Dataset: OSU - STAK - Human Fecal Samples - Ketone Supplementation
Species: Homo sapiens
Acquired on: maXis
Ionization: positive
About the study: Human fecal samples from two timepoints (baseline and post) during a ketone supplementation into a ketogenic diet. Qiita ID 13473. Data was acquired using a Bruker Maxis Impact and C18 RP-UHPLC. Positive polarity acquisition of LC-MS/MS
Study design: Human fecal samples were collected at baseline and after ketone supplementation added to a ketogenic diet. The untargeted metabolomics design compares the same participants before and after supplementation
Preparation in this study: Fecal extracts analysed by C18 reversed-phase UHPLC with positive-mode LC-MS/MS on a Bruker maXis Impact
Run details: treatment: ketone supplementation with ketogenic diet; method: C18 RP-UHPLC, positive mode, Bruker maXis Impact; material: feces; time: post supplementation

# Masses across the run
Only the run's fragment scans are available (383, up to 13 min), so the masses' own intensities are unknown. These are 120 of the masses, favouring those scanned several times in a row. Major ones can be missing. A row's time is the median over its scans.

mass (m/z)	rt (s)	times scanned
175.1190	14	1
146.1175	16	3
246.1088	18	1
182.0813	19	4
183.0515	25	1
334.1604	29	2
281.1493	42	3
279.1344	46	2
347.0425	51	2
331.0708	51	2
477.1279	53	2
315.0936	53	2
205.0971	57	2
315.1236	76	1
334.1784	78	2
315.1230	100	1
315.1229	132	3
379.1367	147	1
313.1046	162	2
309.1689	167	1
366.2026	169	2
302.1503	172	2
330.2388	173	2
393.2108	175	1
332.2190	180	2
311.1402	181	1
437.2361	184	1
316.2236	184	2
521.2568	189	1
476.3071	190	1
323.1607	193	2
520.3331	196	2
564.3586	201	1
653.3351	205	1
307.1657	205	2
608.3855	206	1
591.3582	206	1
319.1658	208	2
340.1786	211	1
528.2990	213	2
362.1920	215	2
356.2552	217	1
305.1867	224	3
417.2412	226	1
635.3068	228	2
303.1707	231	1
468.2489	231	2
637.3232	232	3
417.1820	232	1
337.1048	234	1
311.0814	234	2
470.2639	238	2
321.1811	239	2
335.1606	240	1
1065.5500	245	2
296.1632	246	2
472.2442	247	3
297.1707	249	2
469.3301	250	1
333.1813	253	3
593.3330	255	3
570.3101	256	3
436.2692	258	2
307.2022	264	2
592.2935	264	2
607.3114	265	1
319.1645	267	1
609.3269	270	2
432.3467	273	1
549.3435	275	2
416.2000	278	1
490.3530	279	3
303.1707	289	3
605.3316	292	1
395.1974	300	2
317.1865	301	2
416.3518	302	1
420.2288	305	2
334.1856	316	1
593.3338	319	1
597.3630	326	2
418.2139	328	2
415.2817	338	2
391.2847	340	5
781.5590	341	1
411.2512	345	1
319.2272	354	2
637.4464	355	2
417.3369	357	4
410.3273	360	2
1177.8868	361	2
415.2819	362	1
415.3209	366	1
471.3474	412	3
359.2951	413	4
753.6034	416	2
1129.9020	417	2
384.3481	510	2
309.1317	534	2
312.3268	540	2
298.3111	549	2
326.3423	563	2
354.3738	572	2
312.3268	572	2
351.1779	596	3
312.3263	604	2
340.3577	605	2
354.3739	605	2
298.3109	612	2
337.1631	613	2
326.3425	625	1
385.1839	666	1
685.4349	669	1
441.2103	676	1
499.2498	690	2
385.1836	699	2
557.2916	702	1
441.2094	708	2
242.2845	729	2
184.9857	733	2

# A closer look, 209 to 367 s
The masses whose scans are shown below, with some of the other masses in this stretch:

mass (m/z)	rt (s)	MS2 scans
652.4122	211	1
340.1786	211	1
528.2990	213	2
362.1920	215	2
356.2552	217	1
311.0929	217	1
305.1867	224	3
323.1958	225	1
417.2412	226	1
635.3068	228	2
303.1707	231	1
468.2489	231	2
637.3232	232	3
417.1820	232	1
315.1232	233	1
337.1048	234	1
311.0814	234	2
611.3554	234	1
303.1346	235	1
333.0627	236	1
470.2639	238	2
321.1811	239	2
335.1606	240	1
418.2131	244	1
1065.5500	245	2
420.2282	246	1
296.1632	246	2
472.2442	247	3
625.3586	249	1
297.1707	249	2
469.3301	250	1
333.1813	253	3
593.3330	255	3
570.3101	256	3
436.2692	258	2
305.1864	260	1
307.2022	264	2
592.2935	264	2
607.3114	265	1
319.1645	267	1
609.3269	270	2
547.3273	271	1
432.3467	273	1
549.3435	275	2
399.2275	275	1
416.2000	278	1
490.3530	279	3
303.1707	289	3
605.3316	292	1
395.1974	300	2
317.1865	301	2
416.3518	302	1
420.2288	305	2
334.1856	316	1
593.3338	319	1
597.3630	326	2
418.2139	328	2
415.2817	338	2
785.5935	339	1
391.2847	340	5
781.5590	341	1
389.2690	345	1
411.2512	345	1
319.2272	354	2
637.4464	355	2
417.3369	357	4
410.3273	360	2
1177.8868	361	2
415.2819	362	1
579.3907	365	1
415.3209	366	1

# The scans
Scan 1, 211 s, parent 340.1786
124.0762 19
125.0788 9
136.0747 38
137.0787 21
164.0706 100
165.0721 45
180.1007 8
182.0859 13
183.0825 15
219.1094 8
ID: By mass alone: 124.0762 C7H10NO+.

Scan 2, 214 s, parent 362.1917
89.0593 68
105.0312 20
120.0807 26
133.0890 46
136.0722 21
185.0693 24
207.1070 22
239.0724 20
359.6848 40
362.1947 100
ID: By mass alone: 120.0807 C8H10N+, 89.0593 C4H9O2+.

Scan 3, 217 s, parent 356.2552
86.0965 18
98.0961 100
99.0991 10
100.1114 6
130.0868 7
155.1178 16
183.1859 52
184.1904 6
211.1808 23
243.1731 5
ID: Tentative composition C18H34N3O4+.

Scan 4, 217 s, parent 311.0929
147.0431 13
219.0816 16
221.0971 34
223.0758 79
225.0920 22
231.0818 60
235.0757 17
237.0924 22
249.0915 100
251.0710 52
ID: Tentative composition C18H15O5+. A better scan would help confirm this.

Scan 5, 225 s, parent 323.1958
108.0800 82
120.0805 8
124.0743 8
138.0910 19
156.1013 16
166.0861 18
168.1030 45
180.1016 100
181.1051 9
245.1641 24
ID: Tentative composition C17H27N2O4+.

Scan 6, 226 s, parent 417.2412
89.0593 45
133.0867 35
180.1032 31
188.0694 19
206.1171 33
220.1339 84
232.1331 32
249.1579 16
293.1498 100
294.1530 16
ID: By mass alone: 89.0593 C4H9O2+.

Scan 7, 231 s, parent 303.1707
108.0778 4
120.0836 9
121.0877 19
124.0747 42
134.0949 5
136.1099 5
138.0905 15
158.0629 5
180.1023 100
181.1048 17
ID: Tentative composition C17H23N2O3+.

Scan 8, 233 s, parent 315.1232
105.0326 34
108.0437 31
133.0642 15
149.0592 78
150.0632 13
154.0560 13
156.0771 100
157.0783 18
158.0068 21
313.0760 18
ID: Likely formula C18H18O5 ([M+H]+, ion C18H19O5+).

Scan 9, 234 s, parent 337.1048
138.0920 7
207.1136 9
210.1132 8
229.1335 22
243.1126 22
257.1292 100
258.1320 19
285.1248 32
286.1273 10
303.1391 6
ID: Elutes with scan 8, and together they fit one molecule, C18H18O5, as [M+H]+ there and [M+Na]+ here. So this ion is probably C18H18NaO5+.

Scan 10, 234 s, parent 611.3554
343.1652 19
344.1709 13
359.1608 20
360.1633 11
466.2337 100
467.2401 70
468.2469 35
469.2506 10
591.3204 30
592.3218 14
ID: No confident match or formula.

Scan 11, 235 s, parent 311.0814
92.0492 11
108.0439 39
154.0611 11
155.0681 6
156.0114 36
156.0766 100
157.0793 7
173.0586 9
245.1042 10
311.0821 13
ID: [M+H]+ of C12H14N4O4S, probably Sulfadimethoxine, COc1cc(NS(=O)(=O)c2ccc(N)cc2)nc(OC)n1. Class: Benzene and substituted derivatives.
Ranked candidates for C12H14N4O4S [M+H]+:
Sulfadimethoxine, COc1cc(NS(=O)(=O)c2ccc(N)cc2)nc(OC)n1 0.79
sulphamoprine, COc1cc(OC)nc(NS(=O)(=O)c2ccc(N)cc2)n1 0.09
Sulfadoxine, COc1ncnc(NS(=O)(=O)c2ccc(N)cc2)c1OC 0.05
other 0.07

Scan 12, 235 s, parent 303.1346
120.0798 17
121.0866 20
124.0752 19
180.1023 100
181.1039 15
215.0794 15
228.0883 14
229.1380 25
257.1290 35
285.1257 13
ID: The ion is C16H19N2O4+. A better scan would help confirm this.

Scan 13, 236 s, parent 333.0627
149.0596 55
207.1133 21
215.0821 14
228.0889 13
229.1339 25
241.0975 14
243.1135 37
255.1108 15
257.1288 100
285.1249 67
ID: Elutes with scan 11, and together they fit one molecule, C12H14N4O4S, as [M+H]+ there and [M+Na]+ here. The ion is then C12H14N4NaO4S+.

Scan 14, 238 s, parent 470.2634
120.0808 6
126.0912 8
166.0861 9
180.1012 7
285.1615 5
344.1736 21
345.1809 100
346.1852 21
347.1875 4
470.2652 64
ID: By mass alone: 126.0912 C7H12NO+, 120.0808 C8H10N+.

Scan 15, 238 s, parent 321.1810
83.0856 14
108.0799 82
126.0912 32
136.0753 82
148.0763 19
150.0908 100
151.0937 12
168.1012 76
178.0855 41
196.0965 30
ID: Likely formula C17H24N2O4 ([M+H]+, ion C17H25N2O4+). A better scan would help confirm this.

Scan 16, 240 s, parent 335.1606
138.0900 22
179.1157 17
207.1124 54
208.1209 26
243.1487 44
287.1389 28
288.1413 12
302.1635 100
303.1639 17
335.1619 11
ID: No confident match or formula.

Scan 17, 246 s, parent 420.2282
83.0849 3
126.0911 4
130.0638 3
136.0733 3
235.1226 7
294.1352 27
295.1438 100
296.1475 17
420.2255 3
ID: Tentative composition C25H30N3O3+.

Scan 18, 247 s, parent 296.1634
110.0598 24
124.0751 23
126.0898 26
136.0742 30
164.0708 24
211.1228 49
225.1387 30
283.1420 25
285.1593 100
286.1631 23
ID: By mass alone: 110.0598 C6H8NO+.

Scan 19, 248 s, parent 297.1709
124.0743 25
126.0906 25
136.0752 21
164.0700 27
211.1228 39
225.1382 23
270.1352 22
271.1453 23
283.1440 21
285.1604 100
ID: Not annotated.

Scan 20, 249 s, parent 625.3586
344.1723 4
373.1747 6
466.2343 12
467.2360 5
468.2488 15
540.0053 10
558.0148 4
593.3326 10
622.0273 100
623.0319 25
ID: The ion is C34H49N4O7+. A better scan would help confirm this. Much of the strong signal is not assigned to this ion.

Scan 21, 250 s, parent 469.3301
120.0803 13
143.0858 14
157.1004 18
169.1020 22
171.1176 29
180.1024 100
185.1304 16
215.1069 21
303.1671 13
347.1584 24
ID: By mass alone: 157.1004 C12H13+, 143.0858 C11H11+, 120.0803 C8H10N+.

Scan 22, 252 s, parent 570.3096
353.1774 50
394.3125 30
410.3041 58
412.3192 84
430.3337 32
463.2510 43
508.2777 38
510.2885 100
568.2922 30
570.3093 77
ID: Likely formula C29H47NO8S ([M+H]+, ion C29H48NO8S+).

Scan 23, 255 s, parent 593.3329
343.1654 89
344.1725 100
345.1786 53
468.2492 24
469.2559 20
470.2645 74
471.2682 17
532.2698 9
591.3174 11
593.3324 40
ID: Likely formula C33H44N4O6 ([M+H]+, ion C33H45N4O6+). Class: Tetrapyrroles and derivatives.
Ranked candidates for C33H44N4O6 [M+H]+:
CCC1=C(C)C(=O)NC1CC1=NC(=Cc2[nH]c(CC3NC(=O)C(CC)C3C)c(C)c2CCC(=O)O)C(CCC(=O)O)=C1C (in silico) 0.12
CCC=C(C)C(Cc1[nH]c(C=C2N=C(CC3NC(=O)C(C)=C3CC)C(C)=C2CCC(=O)O)c(CCC(=O)O)c1C)NC=O 0.04
other 0.84

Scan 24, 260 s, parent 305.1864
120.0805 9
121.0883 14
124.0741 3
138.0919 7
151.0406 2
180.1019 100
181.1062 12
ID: Likely formula C17H24N2O3 ([M+H]+, ion C17H25N2O3+). A better scan would help confirm this.

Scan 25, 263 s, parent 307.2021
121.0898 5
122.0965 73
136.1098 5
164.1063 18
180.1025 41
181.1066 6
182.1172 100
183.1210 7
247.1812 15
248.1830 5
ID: Tentative composition C17H27N2O3+.

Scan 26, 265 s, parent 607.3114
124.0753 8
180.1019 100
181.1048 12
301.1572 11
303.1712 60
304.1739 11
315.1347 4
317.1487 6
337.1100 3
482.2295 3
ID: Likely formula C33H42N4O7 ([M+H]+, ion C33H43N4O7+). Class: Tetrapyrroles and derivatives.

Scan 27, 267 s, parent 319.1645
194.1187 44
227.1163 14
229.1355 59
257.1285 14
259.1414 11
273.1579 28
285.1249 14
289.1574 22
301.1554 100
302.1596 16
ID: Precursor loses CH2O2 to 273.1579, C2H4O2 to 259.1414.

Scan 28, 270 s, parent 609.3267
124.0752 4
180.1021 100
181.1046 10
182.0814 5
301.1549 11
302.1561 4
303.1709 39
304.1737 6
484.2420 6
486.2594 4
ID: Likely formula C33H44N4O7 ([M+H]+, ion C33H45N4O7+). Class: Tetrapyrroles and derivatives.

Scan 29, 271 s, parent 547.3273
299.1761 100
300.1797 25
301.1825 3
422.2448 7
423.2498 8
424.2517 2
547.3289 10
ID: Likely formula C32H42N4O4 ([M+H]+, ion C32H43N4O4+).

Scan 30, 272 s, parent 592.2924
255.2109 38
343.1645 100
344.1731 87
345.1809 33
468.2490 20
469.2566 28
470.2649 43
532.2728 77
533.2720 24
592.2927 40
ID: Likely formula C29H47NO8S ([M+Na]+, ion C29H47NNaO8S+). Class: Steroids and steroid derivatives. Another ion of the same compound would help confirm this.

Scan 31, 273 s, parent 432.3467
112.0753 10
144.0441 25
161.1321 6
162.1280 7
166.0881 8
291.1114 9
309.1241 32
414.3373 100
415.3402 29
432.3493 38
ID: Tentatively Peimine, CC1CCC2N(C1)CC1C3CC4C(CC(O)C5CC(O)CCC54C)C3CCC1C2(C)O (C27H45NO3, [M+H]+). Class: Steroids and steroid derivatives.
Ranked candidates for C27H45NO3 [M+H]+:
Peimine, CC1CCC2N(C1)CC1C3CC4C(CC(O)C5CC(O)CCC54C)C3CCC1C2(C)O 0.52
CC1CNC2C(C)C3C(CC4C5CCC6CC(O)CCC6(C)C5CCC43C)OC2(O)C1 0.13
CC1CCC2C(C)C3CC(O)C4C(CC5C4CC(O)C4CC(O)CCC45C)C3CN2C1 0.05
other 0.30

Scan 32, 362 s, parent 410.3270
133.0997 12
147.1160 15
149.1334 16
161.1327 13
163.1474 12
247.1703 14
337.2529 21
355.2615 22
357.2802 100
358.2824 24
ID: The ion is C24H44NO4+. A better scan would help confirm this.

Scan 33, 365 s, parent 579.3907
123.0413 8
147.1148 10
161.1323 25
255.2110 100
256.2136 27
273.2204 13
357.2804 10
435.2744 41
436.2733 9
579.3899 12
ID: [M+H]+ of C33H54O8; probably Timosaponin a1, CC1CCC2(OC1)OC1CC3C4CCC5CC(OC6OC(CO)C(O)C(O)C6O)CCC5(C)C4CCC3(C)C1C2C or a near isomer.
Ranked candidates for C33H54O8 [M+H]+:
Timosaponin a1, CC1CCC2(OC1)OC1CC3C4CCC5CC(OC6OC(CO)C(O)C(O)C6O)CCC5(C)C4CCC3(C)C1C2C 0.28
CC1CCC2(OC1)OC1CC3C4CCC5CC(OC(O)C(O)=C(O)C(O)CCO)CCC5(C)C4CCC3(C)C1C2C 0.04
other 0.68

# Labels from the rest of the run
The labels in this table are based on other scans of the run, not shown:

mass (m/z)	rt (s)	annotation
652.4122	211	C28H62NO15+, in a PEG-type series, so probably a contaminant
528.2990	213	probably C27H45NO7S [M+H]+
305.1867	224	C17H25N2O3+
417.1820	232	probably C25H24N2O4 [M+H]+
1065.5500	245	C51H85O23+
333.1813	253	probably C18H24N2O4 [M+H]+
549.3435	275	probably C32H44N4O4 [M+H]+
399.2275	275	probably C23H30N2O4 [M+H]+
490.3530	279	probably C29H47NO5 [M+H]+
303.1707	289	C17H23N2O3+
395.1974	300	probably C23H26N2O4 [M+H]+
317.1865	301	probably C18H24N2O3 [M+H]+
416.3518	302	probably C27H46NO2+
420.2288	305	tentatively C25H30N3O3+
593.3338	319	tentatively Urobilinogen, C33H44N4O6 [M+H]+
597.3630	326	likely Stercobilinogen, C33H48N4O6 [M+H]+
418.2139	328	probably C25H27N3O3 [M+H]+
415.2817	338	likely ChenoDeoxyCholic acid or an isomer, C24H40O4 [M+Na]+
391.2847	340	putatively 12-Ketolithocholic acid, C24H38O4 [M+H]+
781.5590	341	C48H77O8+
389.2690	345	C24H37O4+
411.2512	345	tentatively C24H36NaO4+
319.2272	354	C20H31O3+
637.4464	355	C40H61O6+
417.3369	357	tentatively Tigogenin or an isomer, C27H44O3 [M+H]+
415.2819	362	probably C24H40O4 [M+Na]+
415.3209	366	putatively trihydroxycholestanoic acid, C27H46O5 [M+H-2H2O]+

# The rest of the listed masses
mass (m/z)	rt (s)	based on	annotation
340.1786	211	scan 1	not assigned
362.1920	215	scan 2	not assigned
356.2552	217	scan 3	tentatively C18H34N3O4+
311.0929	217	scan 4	tentatively C18H15O5+
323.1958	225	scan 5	tentatively C17H27N2O4+
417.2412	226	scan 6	not assigned
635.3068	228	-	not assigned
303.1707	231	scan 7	tentatively C17H23N2O3+
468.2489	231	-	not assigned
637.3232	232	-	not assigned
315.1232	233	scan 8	probably C18H18O5 [M+H]+
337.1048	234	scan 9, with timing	probably [M+Na]+ of the molecule that gives 315.1232 (C18H18O5)
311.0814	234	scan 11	likely Sulfadimethoxine, C12H14N4O4S [M+H]+, often an added standard
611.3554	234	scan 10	not assigned
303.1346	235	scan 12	probably C16H19N2O4+
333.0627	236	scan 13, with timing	probably [M+Na]+ of the molecule that gives 311.0814 (likely Sulfadimethoxine), often an added standard
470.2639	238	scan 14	not assigned
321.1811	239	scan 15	probably C17H24N2O4 [M+H]+
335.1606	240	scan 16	not assigned
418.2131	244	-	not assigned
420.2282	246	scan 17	tentatively C25H30N3O3+
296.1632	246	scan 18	not assigned
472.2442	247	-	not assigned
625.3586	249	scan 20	probably C34H49N4O7+ (the spectrum may be mixed)
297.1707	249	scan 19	not assigned
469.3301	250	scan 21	not assigned
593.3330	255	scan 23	probably C33H44N4O6 [M+H]+
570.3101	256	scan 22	probably C29H47NO8S [M+H]+
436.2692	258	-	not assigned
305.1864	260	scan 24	probably C17H24N2O3 [M+H]+
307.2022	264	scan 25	tentatively C17H27N2O3+
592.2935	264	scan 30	probably C29H47NO8S [M+Na]+
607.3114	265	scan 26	probably C33H42N4O7 [M+H]+
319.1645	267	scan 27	not assigned
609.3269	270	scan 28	probably C33H44N4O7 [M+H]+
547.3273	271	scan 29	probably C32H42N4O4 [M+H]+
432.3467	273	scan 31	tentatively Peimine, C27H45NO3 [M+H]+
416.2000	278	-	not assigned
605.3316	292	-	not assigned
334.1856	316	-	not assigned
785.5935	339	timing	probably [2M+H]+ of the molecule that gives 415.2817 (likely ChenoDeoxyCholic acid or an isomer)
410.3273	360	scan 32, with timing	probably [M+NH4]+ of the molecule that gives 415.2819 (C24H40O4)
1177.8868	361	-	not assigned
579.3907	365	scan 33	likely Timosaponin a1 or an isomer, C33H54O8 [M+H]+

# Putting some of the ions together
- At 233 s, 2 masses probably come from one molecule, C18H18O5: 315.1232 [M+H]+ and 337.1048 [M+Na]+.
- At 234 s, 2 masses probably come from one molecule, likely Sulfadimethoxine (C12H14N4O4S), often an added standard: 311.0814 [M+H]+ and 333.0627 [M+Na]+.
- At 338 s, 2 masses probably come from one molecule, likely ChenoDeoxyCholic acid or an isomer (C24H40O4): 415.2817 [M+Na]+ and 785.5935 [2M+H]+.
- At 362 s, 2 masses probably come from one molecule, C24H40O4: 415.2819 [M+Na]+ and 410.3273 [M+NH4]+.